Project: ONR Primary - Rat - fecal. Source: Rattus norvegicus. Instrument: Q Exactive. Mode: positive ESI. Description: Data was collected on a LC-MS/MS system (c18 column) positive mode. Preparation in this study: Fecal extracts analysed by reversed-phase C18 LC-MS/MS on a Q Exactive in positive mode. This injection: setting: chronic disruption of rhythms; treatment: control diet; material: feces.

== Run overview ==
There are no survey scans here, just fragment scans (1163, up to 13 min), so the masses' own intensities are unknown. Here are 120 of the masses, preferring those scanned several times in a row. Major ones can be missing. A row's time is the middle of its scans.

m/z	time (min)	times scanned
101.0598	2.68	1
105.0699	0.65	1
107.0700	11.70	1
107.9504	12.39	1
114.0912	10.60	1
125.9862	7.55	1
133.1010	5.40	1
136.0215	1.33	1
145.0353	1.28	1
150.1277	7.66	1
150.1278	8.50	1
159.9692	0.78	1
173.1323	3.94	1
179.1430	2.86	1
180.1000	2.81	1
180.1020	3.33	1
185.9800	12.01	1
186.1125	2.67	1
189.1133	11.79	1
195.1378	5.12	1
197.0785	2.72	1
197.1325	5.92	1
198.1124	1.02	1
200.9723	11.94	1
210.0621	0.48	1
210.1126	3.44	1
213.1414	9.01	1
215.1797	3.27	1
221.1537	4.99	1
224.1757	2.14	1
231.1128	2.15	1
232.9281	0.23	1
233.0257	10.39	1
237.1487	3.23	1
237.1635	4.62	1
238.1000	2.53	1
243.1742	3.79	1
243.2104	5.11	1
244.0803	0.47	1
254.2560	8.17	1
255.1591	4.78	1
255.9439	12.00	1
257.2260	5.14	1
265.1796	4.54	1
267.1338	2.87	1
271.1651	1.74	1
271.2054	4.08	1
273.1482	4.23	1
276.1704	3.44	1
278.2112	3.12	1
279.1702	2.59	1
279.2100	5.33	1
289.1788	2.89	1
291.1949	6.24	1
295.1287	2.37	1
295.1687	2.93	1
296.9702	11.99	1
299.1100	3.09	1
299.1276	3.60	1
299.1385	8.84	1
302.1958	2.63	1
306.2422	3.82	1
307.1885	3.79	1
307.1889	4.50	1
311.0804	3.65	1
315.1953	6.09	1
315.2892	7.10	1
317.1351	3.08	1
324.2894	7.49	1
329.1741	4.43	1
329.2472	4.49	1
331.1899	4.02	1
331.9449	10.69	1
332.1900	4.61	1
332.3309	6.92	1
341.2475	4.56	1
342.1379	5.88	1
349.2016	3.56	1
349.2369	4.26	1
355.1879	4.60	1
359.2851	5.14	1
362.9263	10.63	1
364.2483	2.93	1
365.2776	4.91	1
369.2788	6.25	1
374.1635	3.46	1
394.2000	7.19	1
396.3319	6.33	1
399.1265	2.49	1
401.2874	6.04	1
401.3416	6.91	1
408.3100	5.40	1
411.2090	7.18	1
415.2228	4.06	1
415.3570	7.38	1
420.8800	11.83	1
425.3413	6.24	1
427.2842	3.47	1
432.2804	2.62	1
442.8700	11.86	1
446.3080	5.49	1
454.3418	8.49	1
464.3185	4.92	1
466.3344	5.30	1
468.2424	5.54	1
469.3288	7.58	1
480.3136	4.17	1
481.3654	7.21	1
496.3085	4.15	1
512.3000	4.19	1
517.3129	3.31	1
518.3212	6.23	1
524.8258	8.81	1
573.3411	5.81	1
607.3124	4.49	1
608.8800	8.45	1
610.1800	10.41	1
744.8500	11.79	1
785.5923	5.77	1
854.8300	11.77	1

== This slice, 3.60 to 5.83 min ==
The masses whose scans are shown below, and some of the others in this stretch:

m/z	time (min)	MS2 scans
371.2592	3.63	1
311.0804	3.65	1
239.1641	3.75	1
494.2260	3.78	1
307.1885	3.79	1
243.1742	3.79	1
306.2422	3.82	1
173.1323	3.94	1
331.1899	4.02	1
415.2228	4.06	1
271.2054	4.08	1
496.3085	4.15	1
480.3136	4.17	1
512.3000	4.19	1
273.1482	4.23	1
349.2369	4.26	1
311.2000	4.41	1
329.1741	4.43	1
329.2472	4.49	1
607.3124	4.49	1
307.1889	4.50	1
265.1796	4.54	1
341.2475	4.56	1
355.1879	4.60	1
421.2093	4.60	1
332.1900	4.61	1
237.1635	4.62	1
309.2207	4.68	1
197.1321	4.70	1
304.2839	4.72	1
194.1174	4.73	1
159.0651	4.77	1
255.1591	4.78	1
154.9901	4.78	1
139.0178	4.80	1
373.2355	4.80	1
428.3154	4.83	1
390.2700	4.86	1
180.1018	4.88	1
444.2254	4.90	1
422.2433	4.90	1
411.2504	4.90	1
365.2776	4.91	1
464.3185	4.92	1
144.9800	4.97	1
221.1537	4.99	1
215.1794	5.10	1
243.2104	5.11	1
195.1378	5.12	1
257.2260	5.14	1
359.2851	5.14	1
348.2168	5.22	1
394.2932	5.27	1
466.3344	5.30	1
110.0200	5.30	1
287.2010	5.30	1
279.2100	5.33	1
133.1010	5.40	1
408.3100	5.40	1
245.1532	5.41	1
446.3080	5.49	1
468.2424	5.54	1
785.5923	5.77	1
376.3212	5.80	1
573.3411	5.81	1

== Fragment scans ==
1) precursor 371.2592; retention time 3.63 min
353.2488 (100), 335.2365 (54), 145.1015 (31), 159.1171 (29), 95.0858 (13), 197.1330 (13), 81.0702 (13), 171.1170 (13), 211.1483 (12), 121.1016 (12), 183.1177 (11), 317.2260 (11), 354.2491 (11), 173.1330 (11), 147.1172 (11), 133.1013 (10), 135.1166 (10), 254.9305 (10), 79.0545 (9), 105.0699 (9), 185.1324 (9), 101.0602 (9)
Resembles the [M+H-H2O]+ spectrum of Hyodeoxycholic acid (CC(CCC(=O)O)C1CCC2C3CC(O)C4CC(O)CCC4(C)C3CCC12C, m/z 375.2894); the precursor differs by -H4. That gives C24H35O3+. The link is tentative.
Fragment ions: 353.2488: C24H33O2+ | 335.2365: C24H31O+ | 317.2260: C24H29+ | 211.1483: C16H19+ | 197.1330: C15H17+ | 185.1324: C14H17+ | 183.1177: C14H15+ | 171.1170: C13H15+ | 159.1171: C12H15+ | 147.1172: C11H15+ | 145.1015: C11H13+ | 135.1166: C10H15+ | 133.1013: C10H13+ | 121.1016: C9H13+ | 105.0699: C8H9+ | 95.0858: C7H11+ | 81.0702: C6H9+

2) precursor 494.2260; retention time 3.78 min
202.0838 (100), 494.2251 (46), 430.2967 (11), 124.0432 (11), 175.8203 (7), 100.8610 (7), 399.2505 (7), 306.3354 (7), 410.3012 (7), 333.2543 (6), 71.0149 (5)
The ion is C25H33N3NaO6+. Another ion of the same compound would help confirm this.
Fragment ions: 494.2251: C25H33N3NaO6+ (precursor) | 202.0838: C10H13NNaO2+

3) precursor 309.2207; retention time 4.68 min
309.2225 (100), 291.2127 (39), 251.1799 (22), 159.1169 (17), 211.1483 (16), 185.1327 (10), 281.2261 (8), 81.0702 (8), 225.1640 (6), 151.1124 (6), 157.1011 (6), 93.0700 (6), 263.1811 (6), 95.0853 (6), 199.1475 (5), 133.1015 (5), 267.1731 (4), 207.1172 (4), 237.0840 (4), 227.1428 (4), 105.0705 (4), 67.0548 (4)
Best ion formula, uncertain: C22H29O+. May be an in-source fragment.
Fragment ions: 309.2225: C22H29O+ (precursor) | 281.2261: C21H29+ | 251.1799: C19H23+ | 227.1428: C16H19O+ | 225.1640: C17H21+ | 211.1483: C16H19+ | 207.1172: C16H15+ | 199.1475: C15H19+ | 185.1327: C14H17+ | 159.1169: C12H15+ | 157.1011: C12H13+ | 151.1124: C10H15O+ | 133.1015: C10H13+ | 105.0705: C8H9+ | 95.0853: C7H11+ | 93.0700: C7H9+ | 81.0702: C6H9+ | 67.0548: C5H7+

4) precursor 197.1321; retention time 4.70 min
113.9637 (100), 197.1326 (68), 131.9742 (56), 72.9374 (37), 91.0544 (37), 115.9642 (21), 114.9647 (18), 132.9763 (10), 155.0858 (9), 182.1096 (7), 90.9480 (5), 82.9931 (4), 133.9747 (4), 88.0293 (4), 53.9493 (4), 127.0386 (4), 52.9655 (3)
Best ion formula, uncertain: C15H17+. This scan alone may not settle the call. Much of the strong signal is not assigned to this ion.

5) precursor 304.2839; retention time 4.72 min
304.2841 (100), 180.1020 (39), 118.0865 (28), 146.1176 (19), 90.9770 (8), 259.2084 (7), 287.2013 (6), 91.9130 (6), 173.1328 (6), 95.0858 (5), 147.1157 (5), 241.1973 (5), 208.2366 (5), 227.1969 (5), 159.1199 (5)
Best ion formula, uncertain: C17H38NO3+. This scan alone may not settle the call.

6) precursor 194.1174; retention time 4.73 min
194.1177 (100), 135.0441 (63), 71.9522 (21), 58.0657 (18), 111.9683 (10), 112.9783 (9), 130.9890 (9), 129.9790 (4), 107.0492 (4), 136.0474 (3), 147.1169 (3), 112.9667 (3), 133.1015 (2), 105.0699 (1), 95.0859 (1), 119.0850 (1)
Ion C11H16NO2+, likely [M]+ of C11H16NO2; structure open.
Fragment ions: 194.1177: C11H16NO2+ (precursor) | 135.0441: C8H7O2+ | 107.0492: C7H7O+ | 58.0657: C3H8N+
Ranked candidates for C11H16NO2 [M]+: (4-carboxyphenyl)methyl-trimethylazanium, C[N+](C)(C)Cc1ccc(C(=O)O)cc1, p=0.48 | (3-carboxyphenyl)methyl-trimethylazanium, C[N+](C)(C)Cc1cccc(C(=O)O)c1, p=0.03 | something else, p=0.49

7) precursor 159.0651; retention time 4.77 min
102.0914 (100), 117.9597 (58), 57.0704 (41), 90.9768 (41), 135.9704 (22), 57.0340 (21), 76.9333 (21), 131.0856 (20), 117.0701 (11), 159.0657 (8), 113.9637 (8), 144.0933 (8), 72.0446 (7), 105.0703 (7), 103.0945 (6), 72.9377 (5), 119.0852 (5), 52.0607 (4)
Best ion formula, uncertain: C7H11O4+. This spectrum alone may not be enough to confirm it.

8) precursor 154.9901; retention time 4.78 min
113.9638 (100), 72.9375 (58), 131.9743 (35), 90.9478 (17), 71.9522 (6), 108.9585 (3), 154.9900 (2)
Reads as inorganic or metal-containing ion.

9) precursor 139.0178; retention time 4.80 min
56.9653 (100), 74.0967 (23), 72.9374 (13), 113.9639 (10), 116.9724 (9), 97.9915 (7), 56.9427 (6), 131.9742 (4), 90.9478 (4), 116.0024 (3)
Reads as inorganic or metal-containing ion.

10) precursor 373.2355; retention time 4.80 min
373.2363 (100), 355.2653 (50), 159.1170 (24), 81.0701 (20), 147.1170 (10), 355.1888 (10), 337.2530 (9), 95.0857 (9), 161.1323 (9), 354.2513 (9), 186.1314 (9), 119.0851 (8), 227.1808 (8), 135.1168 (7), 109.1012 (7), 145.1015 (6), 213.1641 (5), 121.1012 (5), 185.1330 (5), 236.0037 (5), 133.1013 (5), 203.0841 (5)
Best ion formula, uncertain: C21H34NaO4+.
Fragment ions: 373.2363: C21H34NaO4+ (precursor) | 213.1641: C16H21+ | 185.1330: C14H17+ | 161.1323: C12H17+ | 159.1170: C12H15+ | 147.1170: C11H15+ | 145.1015: C11H13+ | 135.1168: C10H15+ | 133.1013: C10H13+ | 121.1012: C9H13+ | 119.0851: C9H11+ | 109.1012: C8H13+ | 95.0857: C7H11+ | 81.0701: C6H9+
Ranked candidates for C21H34O4 [M+Na]+: Tetrahydrocorticosterone, CC12CC(O)C3C(CCC4CC(O)CCC43C)C1CCC2C(=O)CO, p=0.38 | something else, p=0.62

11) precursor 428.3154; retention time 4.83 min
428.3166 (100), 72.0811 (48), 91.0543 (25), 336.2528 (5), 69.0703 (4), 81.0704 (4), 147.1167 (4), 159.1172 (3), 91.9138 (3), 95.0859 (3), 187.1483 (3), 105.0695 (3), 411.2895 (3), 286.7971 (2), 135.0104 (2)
The ion is C27H42NO3+.
Fragment ions: 428.3166: C27H42NO3+ (precursor) | 411.2895: C27H39O3+ | 336.2528: C20H34NO3+ | 187.1483: C14H19+ | 159.1172: C12H15+ | 147.1167: C11H15+ | 105.0695: C8H9+ | 95.0859: C7H11+ | 91.0543: C7H7+ | 81.0704: C6H9+ | 72.0811: C4H10N+ | 69.0703: C5H9+

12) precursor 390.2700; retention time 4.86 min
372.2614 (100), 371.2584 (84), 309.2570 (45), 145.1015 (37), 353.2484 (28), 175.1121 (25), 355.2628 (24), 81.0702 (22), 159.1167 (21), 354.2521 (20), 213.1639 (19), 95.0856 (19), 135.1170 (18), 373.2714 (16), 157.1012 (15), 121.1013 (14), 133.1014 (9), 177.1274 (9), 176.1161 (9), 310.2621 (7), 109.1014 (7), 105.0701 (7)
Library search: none. Formula: undetermined. Fragments with one fitting formula: 159.1167 C12H15+, 157.1012 C12H13+, 145.1015 C11H13+, 135.1170 C10H15+, 133.1014 C10H13+, 121.1013 C9H13+, 109.1014 C8H13+, 105.0701 C8H9+, 95.0856 C7H11+, 81.0702 C6H9+.

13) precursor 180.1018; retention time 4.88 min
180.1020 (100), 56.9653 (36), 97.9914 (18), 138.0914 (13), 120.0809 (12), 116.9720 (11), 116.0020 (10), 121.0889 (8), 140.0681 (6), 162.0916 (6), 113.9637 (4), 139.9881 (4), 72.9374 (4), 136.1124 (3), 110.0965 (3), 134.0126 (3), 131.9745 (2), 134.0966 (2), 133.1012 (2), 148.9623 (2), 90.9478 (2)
The ion is C10H14NO2+.

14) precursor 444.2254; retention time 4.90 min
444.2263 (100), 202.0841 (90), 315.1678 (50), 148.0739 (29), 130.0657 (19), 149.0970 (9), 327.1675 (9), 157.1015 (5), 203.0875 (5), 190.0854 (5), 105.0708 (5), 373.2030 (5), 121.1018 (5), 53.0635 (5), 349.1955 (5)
Best ion formula, uncertain: C25H31N3NaO3+.
Fragment ions: 444.2263: C25H31N3NaO3+ (precursor) | 327.1675: C17H24N2NaO3+ | 315.1678: C16H24N2NaO3+ | 202.0841: C10H13NNaO2+ | 157.1015: C12H13+ | 149.0970: C10H13O+ | 148.0739: C7H11NNaO+ | 130.0657: C9H8N+ | 121.1018: C9H13+ | 105.0708: C8H9+

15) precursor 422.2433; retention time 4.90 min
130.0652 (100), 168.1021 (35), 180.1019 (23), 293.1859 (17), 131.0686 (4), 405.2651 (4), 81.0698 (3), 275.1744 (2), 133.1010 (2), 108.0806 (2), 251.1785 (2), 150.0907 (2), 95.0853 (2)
Ion C25H32N3O3+, likely [M+H]+ of C25H31N3O3; structure open.
Fragment ions: 293.1859: C16H25N2O3+ | 180.1019: C10H14NO2+ | 168.1021: C9H14NO2+ | 130.0652: C9H8N+

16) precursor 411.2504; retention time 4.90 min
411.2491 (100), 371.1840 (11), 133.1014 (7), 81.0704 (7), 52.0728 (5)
Best ion formula, uncertain: C24H36NaO4+. This scan alone may not settle the call.

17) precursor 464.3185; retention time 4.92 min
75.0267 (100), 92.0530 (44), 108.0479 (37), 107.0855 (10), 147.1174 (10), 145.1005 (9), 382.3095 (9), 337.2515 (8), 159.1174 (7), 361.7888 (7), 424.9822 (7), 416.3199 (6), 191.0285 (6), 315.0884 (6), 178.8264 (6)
Best ion formula, uncertain: C27H46NO3S+.
Fragment ions: 382.3095: C26H40NO+ | 159.1174: C12H15+ | 147.1174: C11H15+ | 145.1005: C11H13+ | 108.0479: C3H10NOS+ | 107.0855: C8H11+ | 92.0530: C3H10NS+ | 75.0267: C3H7S+

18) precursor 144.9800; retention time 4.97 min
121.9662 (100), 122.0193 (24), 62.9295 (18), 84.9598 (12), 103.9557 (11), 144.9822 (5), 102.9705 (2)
Reads as inorganic or metal-containing ion.

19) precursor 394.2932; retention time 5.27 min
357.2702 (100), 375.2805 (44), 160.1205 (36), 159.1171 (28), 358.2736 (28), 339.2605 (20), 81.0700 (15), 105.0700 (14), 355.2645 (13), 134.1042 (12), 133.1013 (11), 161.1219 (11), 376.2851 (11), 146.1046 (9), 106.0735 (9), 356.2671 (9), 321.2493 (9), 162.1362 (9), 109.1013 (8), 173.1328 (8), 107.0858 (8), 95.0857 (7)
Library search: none. Formula: undetermined. Fragments with one fitting formula: 173.1328 C13H17+, 159.1171 C12H15+, 133.1013 C10H13+, 109.1013 C8H13+, 107.0858 C8H11+, 105.0700 C8H9+, 95.0857 C7H11+, 81.0700 C6H9+.

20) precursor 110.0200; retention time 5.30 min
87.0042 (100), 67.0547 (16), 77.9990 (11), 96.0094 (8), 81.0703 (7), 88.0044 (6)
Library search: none. Formula: undetermined.

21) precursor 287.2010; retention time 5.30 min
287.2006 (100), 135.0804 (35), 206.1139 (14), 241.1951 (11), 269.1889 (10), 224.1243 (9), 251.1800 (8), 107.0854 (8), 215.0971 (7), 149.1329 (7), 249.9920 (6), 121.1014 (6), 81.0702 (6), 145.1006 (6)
Best ion formula, uncertain: C19H27O2+.
Fragment ions: 287.2006: C19H27O2+ (precursor) | 251.1800: C19H23+ | 241.1951: C18H25+ | 149.1329: C11H17+ | 145.1006: C11H13+ | 135.0804: C9H11O+ | 121.1014: C9H13+ | 107.0854: C8H11+ | 81.0702: C6H9+
Ranked candidates for C19H26O2 [M+H]+: C=CC1(C)C=C2CCC3C(CO)=CC(=O)CC3(C)C2CC1, p=0.08 | COc1cc2c(cc1C)CCC1C2(C)CCC(O)C12CC2, p=0.04 | something else, p=0.88

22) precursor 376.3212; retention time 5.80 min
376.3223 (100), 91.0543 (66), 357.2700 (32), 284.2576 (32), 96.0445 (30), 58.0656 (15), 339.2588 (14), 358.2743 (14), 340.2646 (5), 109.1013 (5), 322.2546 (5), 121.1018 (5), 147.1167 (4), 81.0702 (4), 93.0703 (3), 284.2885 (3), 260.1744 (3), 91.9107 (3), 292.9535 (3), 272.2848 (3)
Ion C24H42NO2+, likely [M]+ of C24H42NO2; structure open. Class: Benzene and substituted derivatives.
Fragment ions: 376.3223: C24H42NO2+ (precursor) | 147.1167: C11H15+ | 121.1018: C9H13+ | 109.1013: C8H13+ | 96.0445: C5H6NO+ | 93.0703: C7H9+ | 91.0543: C7H7+ | 81.0702: C6H9+ | 58.0656: C3H8N+
Ranked candidates for C24H42NO2 [M]+: C[N+](C)(CCCCCCCCCCCCCCC(=O)O)Cc1ccccc1 (in silico), p=0.18 | something else, p=0.82

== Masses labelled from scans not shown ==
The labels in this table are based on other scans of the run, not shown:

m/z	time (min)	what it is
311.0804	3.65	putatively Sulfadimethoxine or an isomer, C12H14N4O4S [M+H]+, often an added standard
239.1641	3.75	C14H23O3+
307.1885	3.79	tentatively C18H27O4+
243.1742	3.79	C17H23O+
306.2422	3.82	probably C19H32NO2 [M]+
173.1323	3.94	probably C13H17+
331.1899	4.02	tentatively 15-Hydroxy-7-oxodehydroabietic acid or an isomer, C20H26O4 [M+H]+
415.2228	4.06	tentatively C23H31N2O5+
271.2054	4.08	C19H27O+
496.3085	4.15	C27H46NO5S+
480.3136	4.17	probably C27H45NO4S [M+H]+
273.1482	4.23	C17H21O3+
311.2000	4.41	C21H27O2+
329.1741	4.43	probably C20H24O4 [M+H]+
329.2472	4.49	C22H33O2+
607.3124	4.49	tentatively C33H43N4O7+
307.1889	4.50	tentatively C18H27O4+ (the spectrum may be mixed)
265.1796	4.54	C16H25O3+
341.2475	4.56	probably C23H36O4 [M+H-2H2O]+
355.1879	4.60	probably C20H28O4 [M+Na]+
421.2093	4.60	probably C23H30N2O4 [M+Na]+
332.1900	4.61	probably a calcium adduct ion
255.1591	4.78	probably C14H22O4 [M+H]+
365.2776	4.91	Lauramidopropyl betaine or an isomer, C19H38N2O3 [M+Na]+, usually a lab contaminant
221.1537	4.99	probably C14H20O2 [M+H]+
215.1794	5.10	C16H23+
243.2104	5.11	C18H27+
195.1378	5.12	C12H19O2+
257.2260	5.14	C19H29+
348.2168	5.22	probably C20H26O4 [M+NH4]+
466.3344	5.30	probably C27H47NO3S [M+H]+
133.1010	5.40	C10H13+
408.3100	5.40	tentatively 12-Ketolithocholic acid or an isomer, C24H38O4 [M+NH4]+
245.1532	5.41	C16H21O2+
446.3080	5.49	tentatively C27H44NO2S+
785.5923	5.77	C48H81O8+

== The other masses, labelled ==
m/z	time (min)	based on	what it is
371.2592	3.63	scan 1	C24H35O3+
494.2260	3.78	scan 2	probably C25H33N3NaO6+
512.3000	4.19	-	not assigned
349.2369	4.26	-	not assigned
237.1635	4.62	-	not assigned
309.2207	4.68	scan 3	tentatively C22H29O+
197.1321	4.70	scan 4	tentatively C15H17+ (the spectrum may be mixed)
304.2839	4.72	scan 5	tentatively C17H38NO3+
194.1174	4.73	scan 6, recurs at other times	probably C11H16NO2 [M]+ (perhaps background, or a peak's tail)
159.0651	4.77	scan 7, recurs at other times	tentatively C7H11O4+ (perhaps background, or a peak's tail)
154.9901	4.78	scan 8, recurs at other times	probably an inorganic or metal-containing ion (perhaps background, or a peak's tail)
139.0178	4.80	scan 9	probably an inorganic or metal-containing ion
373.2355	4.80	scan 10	tentatively C21H34NaO4+
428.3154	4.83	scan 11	C27H42NO3+
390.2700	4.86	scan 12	not assigned
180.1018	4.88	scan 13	probably C10H14NO2+
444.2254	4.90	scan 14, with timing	probably [M+Na]+ of the molecule that gives 422.2433 (C25H31N3O3)
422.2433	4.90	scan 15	probably C25H31N3O3 [M+H]+
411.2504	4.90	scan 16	tentatively C24H36NaO4+
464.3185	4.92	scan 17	tentatively C27H46NO3S+
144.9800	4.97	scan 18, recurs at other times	probably an inorganic or metal-containing ion (perhaps background, or a peak's tail)
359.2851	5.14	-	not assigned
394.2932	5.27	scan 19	not assigned
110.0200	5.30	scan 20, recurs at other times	not assigned (perhaps background, or a peak's tail)
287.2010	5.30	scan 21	tentatively C19H27O2+
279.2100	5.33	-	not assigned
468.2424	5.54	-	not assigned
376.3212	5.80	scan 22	probably C24H42NO2 [M]+
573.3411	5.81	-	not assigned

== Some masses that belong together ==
- At 4.90 min, 2 masses probably come from one molecule, C25H31N3O3: 422.2433 [M+H]+ and 444.2254 [M+Na]+.